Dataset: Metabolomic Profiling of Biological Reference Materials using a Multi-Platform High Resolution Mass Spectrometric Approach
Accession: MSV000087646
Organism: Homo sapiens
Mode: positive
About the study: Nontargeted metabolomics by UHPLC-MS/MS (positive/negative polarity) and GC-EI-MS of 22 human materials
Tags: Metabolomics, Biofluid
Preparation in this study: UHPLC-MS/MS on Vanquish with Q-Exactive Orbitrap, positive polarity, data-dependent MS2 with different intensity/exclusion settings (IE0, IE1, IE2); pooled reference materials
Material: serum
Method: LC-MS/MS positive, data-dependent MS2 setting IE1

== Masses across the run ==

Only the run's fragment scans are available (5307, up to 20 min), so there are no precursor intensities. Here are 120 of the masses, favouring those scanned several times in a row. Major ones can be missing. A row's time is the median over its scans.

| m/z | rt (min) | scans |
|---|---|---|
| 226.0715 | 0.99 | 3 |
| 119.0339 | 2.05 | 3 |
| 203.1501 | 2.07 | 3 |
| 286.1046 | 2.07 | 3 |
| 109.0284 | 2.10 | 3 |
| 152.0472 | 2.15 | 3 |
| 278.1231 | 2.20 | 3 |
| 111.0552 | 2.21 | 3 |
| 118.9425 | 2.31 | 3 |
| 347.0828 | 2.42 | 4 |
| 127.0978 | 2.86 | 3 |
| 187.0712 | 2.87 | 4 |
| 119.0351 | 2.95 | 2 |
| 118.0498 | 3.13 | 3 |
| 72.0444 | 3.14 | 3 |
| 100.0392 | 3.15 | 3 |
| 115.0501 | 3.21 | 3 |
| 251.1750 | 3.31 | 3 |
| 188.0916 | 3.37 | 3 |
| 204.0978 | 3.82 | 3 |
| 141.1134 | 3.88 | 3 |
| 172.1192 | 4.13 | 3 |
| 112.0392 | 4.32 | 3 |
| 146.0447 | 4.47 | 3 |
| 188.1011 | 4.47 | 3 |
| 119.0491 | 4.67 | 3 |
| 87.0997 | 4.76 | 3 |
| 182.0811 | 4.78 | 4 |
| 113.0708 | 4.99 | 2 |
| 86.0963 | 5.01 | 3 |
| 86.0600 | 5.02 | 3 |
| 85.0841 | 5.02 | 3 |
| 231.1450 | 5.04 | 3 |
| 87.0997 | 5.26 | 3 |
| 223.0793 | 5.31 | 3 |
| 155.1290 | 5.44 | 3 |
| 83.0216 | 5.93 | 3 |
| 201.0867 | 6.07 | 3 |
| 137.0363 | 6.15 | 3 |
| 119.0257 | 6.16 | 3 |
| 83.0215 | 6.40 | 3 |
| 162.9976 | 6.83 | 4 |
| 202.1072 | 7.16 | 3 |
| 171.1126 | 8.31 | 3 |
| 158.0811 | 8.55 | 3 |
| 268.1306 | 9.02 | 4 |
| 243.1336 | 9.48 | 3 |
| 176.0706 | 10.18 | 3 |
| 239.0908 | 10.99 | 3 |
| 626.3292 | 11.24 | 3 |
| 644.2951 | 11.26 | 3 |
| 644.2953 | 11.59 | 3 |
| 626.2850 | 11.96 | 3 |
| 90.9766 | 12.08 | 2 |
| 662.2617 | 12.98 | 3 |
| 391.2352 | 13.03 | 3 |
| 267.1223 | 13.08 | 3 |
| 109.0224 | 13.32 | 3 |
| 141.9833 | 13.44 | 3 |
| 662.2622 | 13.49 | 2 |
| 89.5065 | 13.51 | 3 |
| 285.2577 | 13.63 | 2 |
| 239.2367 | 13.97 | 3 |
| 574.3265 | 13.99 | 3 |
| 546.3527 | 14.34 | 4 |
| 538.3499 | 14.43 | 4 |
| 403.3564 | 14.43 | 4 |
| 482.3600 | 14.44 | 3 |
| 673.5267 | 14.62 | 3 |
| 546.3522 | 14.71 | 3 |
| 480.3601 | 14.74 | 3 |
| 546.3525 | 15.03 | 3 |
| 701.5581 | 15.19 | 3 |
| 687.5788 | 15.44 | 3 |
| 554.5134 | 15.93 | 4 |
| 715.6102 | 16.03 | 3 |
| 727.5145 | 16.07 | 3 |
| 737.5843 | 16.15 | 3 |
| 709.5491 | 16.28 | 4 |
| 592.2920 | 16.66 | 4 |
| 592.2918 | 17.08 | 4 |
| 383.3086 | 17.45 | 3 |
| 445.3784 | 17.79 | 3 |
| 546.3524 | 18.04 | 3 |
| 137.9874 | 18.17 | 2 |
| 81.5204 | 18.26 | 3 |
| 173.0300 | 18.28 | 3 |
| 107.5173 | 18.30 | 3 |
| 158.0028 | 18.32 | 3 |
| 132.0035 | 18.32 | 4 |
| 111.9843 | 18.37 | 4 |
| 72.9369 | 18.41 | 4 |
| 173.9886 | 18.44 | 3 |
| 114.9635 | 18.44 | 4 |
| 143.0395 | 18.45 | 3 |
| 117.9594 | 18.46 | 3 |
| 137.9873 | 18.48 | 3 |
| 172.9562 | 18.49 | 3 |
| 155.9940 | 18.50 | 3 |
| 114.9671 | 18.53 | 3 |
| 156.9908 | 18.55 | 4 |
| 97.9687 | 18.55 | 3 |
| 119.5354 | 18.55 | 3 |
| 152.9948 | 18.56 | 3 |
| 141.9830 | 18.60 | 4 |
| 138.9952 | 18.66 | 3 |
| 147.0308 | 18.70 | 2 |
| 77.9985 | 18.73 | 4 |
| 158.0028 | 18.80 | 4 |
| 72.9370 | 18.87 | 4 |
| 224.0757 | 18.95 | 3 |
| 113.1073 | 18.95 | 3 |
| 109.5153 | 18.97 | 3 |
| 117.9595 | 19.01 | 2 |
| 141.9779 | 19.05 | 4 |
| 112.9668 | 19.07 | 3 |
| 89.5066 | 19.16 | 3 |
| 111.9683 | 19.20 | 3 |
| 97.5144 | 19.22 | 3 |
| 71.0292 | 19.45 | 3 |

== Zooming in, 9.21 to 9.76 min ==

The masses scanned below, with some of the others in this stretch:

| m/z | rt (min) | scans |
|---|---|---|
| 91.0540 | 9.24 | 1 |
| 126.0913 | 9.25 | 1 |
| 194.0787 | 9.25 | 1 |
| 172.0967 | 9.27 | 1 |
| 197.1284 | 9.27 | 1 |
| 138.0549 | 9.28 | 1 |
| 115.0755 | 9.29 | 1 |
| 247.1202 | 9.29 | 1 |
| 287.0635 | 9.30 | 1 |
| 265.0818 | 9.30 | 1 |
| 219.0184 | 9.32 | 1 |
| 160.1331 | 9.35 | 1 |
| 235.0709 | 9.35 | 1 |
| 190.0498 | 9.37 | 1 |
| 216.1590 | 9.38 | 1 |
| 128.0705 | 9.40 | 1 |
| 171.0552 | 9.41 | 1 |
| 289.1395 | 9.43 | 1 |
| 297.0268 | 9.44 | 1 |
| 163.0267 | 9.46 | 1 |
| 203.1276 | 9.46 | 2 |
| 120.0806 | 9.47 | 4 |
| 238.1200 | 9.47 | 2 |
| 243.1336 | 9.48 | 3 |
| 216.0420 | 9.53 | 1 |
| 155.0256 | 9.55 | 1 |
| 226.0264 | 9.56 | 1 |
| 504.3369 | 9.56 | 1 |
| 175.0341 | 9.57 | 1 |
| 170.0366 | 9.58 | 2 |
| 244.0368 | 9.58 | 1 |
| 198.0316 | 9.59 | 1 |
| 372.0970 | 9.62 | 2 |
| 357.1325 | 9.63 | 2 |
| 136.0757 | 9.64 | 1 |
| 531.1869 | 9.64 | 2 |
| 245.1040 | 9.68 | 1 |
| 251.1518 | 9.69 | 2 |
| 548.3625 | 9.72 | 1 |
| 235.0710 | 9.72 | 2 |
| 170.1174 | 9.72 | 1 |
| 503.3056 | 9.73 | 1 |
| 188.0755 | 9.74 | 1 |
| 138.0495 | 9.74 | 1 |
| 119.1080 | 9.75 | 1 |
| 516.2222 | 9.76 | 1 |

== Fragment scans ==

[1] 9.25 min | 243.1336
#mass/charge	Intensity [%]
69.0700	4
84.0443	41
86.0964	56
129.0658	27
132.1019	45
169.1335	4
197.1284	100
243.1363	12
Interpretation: C11H19N2O4+; most likely C11H18N2O4 as [M+H]+. No structure assigned.
Chance of each structure for C11H18N2O4 [M+H]+:
- 3-(5-butan-2-yl-3,6-dioxopiperazin-2-yl)propanoic acid, CCC(C)C1NC(=O)C(CCC(=O)O)NC1=O 0.06
- PyroglutamylIsoleucine, CCC(C)C(NC(=O)C1CCC(=O)N1)C(=O)O 0.06
- Pyroglutamylleucine, CC(C)CC(NC(=O)C1CCC(=O)N1)C(=O)O 0.05
- other 0.83
Assigned peaks:
- m/z 84.0443 C4H6NO+ loss of C7H13NO3
- m/z 86.0964 C5H12N+ loss of C6H7NO4
- m/z 129.0658 C5H9N2O2+ loss of C6H10O2
- m/z 132.1019 C6H14NO2+ loss of C5H5NO2
- m/z 169.1335 C9H17N2O+ loss of C2H2O3
- m/z 197.1284 C10H17N2O2+ loss of CH2O2
- m/z 243.1363 C11H19N2O4+ (precursor)

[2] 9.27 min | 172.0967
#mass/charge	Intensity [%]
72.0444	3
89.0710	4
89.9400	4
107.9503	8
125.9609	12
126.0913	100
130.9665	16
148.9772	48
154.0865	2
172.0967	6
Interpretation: C8H14NO3+; most likely C8H13NO3 as [M+H]+. No structure assigned. A better scan would help confirm this.
Assigned peaks:
- m/z 126.0913 C7H12NO+ loss of CH2O2
- m/z 172.0967 C8H14NO3+ (precursor)

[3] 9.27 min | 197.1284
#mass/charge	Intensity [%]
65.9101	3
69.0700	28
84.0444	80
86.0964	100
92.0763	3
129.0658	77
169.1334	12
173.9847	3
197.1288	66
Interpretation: Ion formula C10H17N2O2+; adduct and structure open.
Assigned peaks:
- m/z 69.0700 C5H9+ loss of C5H8N2O2
- m/z 84.0444 C4H6NO+ loss of C6H11NO
- m/z 86.0964 C5H12N+ loss of C5H5NO2
- m/z 129.0658 C5H9N2O2+ loss of C5H8
- m/z 169.1334 C9H17N2O+ loss of CO
- m/z 197.1288 C10H17N2O2+ (precursor)

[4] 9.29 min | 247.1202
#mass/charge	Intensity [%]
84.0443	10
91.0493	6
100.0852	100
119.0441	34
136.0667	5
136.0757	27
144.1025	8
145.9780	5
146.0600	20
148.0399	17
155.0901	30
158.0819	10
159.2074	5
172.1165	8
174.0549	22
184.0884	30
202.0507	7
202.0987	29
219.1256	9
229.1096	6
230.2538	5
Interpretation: Precursor loses CH3NO to 202.0987. Fragments with one fitting formula: 136.0757 C8H10NO+, 84.0443 C4H6NO+. Possible markers: 136.0757 (tyrosine immonium).

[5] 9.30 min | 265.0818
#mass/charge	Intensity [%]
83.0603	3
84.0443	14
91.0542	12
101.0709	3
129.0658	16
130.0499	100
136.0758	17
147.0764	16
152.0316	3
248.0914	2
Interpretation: Level 4: C12H12N2O5 | [M+H]+.
Assigned peaks:
- m/z 84.0443 C4H6NO+ loss of C8H7NO4
- m/z 91.0542 C7H7+ loss of C5H6N2O5
- m/z 129.0658 C5H9N2O2+ loss of C7H4O3
- m/z 130.0499 C5H8NO3+ loss of C7H5NO2
- m/z 136.0758 C8H10NO+ loss of C4H3NO4

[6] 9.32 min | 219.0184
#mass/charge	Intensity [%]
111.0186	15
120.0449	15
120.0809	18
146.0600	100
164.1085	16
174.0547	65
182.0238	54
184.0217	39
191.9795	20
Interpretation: Fragments with one fitting formula: 111.0186 C4H3N2O2+.

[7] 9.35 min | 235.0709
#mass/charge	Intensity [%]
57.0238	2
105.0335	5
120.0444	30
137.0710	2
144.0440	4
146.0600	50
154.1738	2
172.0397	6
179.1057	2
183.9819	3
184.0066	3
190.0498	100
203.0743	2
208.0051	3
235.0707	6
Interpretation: Ion formula C11H11N2O4+; adduct and structure open.
Chance of each structure:
- 2-[(2-aminobenzoyl)amino]butanedioic acid, Nc1ccccc1C(=O)NC(CC(=O)O)C(=O)O as [M+H-H2O]+ 0.14
- O=C(O)CC1NC(=O)c2ccccc2NC1=O as [M+H]+ 0.03
- other 0.83
Assigned peaks:
- m/z 105.0335 C7H5O+ loss of C4H6N2O3
- m/z 120.0444 C7H6NO+ loss of C4H5NO3
- m/z 146.0600 C9H8NO+ loss of C2H3NO3
- m/z 172.0397 C10H6NO2+ loss of CH5NO2
- m/z 190.0498 C10H8NO3+ loss of CH3NO
- m/z 235.0707 C11H11N2O4+ (precursor)

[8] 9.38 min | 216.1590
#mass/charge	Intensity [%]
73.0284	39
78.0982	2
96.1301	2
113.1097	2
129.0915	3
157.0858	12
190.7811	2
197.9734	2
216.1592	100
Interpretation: Ion formula C11H22NO3+; adduct and structure open.
Assigned peaks:
- m/z 73.0284 C3H5O2+ loss of C8H17NO
- m/z 129.0915 C7H13O2+ loss of C4H9NO
- m/z 157.0858 C8H13O3+ loss of C3H9N
- m/z 216.1592 C11H22NO3+ (precursor)

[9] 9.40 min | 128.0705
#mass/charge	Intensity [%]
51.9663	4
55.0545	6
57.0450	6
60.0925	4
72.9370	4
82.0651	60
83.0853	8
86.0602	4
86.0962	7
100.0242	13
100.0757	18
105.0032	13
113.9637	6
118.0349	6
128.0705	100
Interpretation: Ion formula C6H10NO2+; adduct and structure open.
Assigned peaks:
- m/z 55.0545 C4H7+ loss of C2H3NO2
- m/z 82.0651 C5H8N+ loss of CH2O2
- m/z 86.0602 C4H8NO+ loss of C2H2O
- m/z 100.0757 C5H10NO+ loss of CO
- m/z 128.0705 C6H10NO2+ (precursor)

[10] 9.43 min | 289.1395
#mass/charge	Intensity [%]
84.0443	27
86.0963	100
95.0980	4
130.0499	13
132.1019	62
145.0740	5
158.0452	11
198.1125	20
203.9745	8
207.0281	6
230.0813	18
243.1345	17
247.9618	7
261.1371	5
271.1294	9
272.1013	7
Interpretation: C12H21N2O6+; most likely C12H20N2O6 as [M+H]+. No structure assigned.
Assigned peaks:
- m/z 84.0443 C4H6NO+
- m/z 86.0963 C5H12N+
- m/z 130.0499 C5H8NO3+ loss of C7H13NO3
- m/z 132.1019 C6H14NO2+ loss of C6H7NO4
- m/z 158.0452 C6H8NO4+ loss of C6H13NO2
- m/z 198.1125 C10H16NO3+ loss of C2H5NO3
- m/z 243.1345 C11H19N2O4+ loss of CH2O2
- m/z 271.1294 C12H19N2O5+ loss of H2O

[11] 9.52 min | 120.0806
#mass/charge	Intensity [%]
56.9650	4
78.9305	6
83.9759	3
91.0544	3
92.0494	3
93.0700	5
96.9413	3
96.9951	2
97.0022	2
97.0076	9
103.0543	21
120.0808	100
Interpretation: Ion formula C8H10N+; adduct and structure open.
Assigned peaks:
- m/z 91.0544 C7H7+ loss of CH3N
- m/z 92.0494 C6H6N+ loss of C2H4
- m/z 93.0700 C7H9+ loss of HCN
- m/z 103.0543 C8H7+ loss of NH3
- m/z 120.0808 C8H10N+ (precursor)

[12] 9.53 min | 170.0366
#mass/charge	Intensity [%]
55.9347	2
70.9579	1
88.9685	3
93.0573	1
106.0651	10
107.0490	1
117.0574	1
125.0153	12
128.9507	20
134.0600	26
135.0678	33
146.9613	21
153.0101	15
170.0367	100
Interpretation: Ion formula C8H9ClNO+; adduct and structure open. May be an in-source fragment.
Assigned peaks:
- m/z 106.0651 C7H8N+ loss of CHClO
- m/z 125.0153 C7H6Cl+ loss of CH3NO
- m/z 134.0600 C8H8NO+ loss of HCl
- m/z 135.0678 C8H9NO+•
- m/z 153.0101 C8H6ClO+ loss of NH3
- m/z 170.0367 C8H9ClNO+ (precursor)

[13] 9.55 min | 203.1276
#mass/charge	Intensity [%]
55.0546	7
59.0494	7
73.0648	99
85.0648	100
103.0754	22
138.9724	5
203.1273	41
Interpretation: Ion formula C10H19O4+; adduct and structure open.
Chance of each structure for C10H18O4 [M+H]+:
- 1,4-Butanediol diglycidyl ether, C(CCOCC1CO1)COCC1CO1 0.18
- other 0.82
Assigned peaks:
- m/z 55.0546 C4H7+ loss of C6H12O4
- m/z 59.0494 C3H7O+ loss of C7H12O3
- m/z 73.0648 C4H9O+ loss of C6H10O3
- m/z 85.0648 C5H9O+ loss of C5H10O3
- m/z 103.0754 C5H11O2+ loss of C5H8O2
- m/z 203.1273 C10H19O4+ (precursor)

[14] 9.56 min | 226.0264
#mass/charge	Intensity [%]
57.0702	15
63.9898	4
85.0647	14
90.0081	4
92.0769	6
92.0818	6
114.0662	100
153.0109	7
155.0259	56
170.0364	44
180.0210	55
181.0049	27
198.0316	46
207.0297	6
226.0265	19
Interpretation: Ion formula C10H9ClNO3+; adduct and structure open.
Assigned peaks:
- m/z 153.0109 C8H6ClO+ loss of C2H3NO2
- m/z 155.0259 C8H8ClO+ loss of C2HNO2
- m/z 170.0364 C8H9ClNO+ loss of C2O2
- m/z 180.0210 C9H7ClNO+ loss of CH2O2
- m/z 181.0049 C9H6ClO2+ loss of CH3NO
- m/z 198.0316 C9H9ClNO2+ loss of CO
- m/z 226.0265 C10H9ClNO3+ (precursor)

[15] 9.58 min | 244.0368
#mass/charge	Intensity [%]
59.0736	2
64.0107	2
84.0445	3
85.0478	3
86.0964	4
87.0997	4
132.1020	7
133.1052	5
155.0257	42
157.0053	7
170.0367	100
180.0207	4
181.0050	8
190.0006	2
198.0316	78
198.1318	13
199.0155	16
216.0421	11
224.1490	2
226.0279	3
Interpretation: C10H11ClNO4+; most likely C10H10ClNO4 as [M+H]+. No structure assigned.
Chance of each structure for C10H10ClNO4 [M+H]+:
- 3-(3-chloro-4-hydroxyphenyl)-2-formamidopropanoic acid, O=CNC(Cc1ccc(O)c(Cl)c1)C(=O)O (in silico) 0.19
- other 0.81
Assigned peaks:
- m/z 155.0257 C8H8ClO+ loss of C2H3NO3
- m/z 157.0053 C7H6ClO2+ loss of C3H5NO2
- m/z 170.0367 C8H9ClNO+ loss of C2H2O3
- m/z 181.0050 C9H6ClO2+ loss of CH5NO2
- m/z 198.0316 C9H9ClNO2+ loss of CH2O2
- m/z 199.0155 C9H8ClO3+ loss of CH3NO
- m/z 216.0421 C9H11ClNO3+ loss of CO

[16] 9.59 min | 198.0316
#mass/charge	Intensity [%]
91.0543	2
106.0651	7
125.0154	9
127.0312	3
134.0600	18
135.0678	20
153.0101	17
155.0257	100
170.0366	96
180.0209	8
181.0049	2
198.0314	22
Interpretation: Ion formula C9H9ClNO2+; adduct and structure open.
Assigned peaks:
- m/z 106.0651 C7H8N+ loss of C2HClO2
- m/z 125.0154 C7H6Cl+ loss of C2H3NO2
- m/z 134.0600 C8H8NO+ loss of CHClO
- m/z 135.0678 C8H9NO+•
- m/z 153.0101 C8H6ClO+ loss of CH3NO
- m/z 155.0257 C8H8ClO+ loss of HNCO
- m/z 170.0366 C8H9ClNO+ loss of CO
- m/z 180.0209 C9H7ClNO+ loss of H2O
- m/z 198.0314 C9H9ClNO2+ (precursor)

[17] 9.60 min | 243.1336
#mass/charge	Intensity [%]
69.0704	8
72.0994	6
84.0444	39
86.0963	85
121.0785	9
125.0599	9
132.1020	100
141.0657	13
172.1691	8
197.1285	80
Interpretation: C11H19N2O4+; most likely C11H18N2O4 as [M+H]+. No structure assigned.
Chance of each structure for C11H18N2O4 [M+H]+:
- 3-(5-butan-2-yl-3,6-dioxopiperazin-2-yl)propanoic acid, CCC(C)C1NC(=O)C(CCC(=O)O)NC1=O 0.05
- PyroglutamylIsoleucine, CCC(C)C(NC(=O)C1CCC(=O)N1)C(=O)O 0.05
- Pyroglutamylleucine, CC(C)CC(NC(=O)C1CCC(=O)N1)C(=O)O 0.05
- other 0.85
Assigned peaks:
- m/z 69.0704 C5H9+ loss of C6H10N2O4
- m/z 84.0444 C4H6NO+ loss of C7H13NO3
- m/z 86.0963 C5H12N+ loss of C6H7NO4
- m/z 125.0599 C7H9O2+ loss of C4H10N2O2
- m/z 132.1020 C6H14NO2+ loss of C5H5NO2
- m/z 141.0657 C6H9N2O2+ loss of C5H10O2
- m/z 197.1285 C10H17N2O2+ loss of CH2O2

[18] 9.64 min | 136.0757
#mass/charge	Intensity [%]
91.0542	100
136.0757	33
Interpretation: Ion formula C8H10NO+; adduct and structure open. Class: Benzene and substituted derivatives.
Assigned peaks:
- m/z 91.0542 C7H7+ loss of CH3NO
- m/z 136.0757 C8H10NO+ (precursor)

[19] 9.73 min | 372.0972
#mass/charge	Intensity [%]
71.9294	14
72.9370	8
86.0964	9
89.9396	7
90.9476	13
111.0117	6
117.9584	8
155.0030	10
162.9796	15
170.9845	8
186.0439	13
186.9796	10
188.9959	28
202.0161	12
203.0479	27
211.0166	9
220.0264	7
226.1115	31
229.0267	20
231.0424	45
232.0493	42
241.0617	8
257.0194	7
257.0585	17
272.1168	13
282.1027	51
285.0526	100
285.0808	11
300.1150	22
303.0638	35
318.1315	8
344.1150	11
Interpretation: Reads as iron adduct ion (FeC14H24N2O6+).

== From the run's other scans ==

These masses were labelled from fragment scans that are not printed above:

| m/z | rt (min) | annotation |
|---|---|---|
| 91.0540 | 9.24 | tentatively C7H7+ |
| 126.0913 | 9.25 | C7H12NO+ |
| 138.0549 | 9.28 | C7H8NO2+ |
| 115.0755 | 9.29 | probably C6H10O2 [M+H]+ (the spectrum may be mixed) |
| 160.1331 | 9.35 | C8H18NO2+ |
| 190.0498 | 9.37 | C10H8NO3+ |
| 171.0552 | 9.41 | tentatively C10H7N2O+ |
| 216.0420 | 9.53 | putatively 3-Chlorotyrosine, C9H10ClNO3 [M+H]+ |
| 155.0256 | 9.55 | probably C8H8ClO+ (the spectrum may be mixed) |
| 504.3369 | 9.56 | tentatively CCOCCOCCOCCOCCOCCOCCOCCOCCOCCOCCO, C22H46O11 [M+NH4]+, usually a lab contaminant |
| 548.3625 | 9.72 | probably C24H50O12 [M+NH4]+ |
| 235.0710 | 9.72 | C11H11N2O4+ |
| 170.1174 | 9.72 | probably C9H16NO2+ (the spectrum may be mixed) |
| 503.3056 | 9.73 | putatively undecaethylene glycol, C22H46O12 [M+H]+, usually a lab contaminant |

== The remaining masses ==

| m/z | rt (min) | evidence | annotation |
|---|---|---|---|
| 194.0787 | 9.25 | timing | probably [M+Na]+ of the molecule that gives 172.0967 (C8H13NO3) |
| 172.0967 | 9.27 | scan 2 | probably C8H13NO3 [M+H]+ |
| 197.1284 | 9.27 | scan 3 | C10H17N2O2+ |
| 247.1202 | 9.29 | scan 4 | not assigned |
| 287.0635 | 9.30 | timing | probably [M+Na]+ of the molecule that gives 265.0818 (C12H12N2O5) |
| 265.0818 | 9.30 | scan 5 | probably C12H12N2O5 [M+H]+ |
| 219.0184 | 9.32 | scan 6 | not assigned |
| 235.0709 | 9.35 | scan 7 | C11H11N2O4+ |
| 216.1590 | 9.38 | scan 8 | C11H22NO3+ |
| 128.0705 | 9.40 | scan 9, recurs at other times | C6H10NO2+ (perhaps background, or a peak's tail) |
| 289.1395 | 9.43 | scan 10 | probably C12H20N2O6 [M+H]+ |
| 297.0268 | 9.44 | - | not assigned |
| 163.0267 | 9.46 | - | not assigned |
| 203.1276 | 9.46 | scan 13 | C10H19O4+ |
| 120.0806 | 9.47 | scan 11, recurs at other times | C8H10N+ (perhaps background, or a peak's tail) |
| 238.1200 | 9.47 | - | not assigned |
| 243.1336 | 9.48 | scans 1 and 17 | probably C11H18N2O4 [M+H]+ |
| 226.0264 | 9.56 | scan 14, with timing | probably [M+H-H2O]+ of the molecule that gives 244.0368 (C10H10ClNO4) |
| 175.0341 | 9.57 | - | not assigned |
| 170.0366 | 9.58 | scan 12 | C8H9ClNO+ |
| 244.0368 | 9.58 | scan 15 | probably C10H10ClNO4 [M+H]+ |
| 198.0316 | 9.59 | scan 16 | C9H9ClNO2+ |
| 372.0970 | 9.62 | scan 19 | probably an iron adduct ion |
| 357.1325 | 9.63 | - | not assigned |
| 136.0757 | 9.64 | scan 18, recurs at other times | C8H10NO+ (perhaps background, or a peak's tail) |
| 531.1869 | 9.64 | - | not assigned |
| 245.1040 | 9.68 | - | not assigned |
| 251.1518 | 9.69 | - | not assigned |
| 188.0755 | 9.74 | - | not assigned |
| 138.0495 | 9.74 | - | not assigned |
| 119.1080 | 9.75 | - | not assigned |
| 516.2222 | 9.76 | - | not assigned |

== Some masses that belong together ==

- At 9.27 min, 2 masses probably come from one molecule, C8H13NO3: 172.0967 [M+H]+ and 194.0787 [M+Na]+.
- At 9.30 min, 2 masses probably come from one molecule, C12H12N2O5: 265.0818 [M+H]+ and 287.0635 [M+Na]+.
- At 9.58 min, 2 masses probably come from one molecule, C10H10ClNO4: 244.0368 [M+H]+ and 226.0264 [M+H-H2O]+.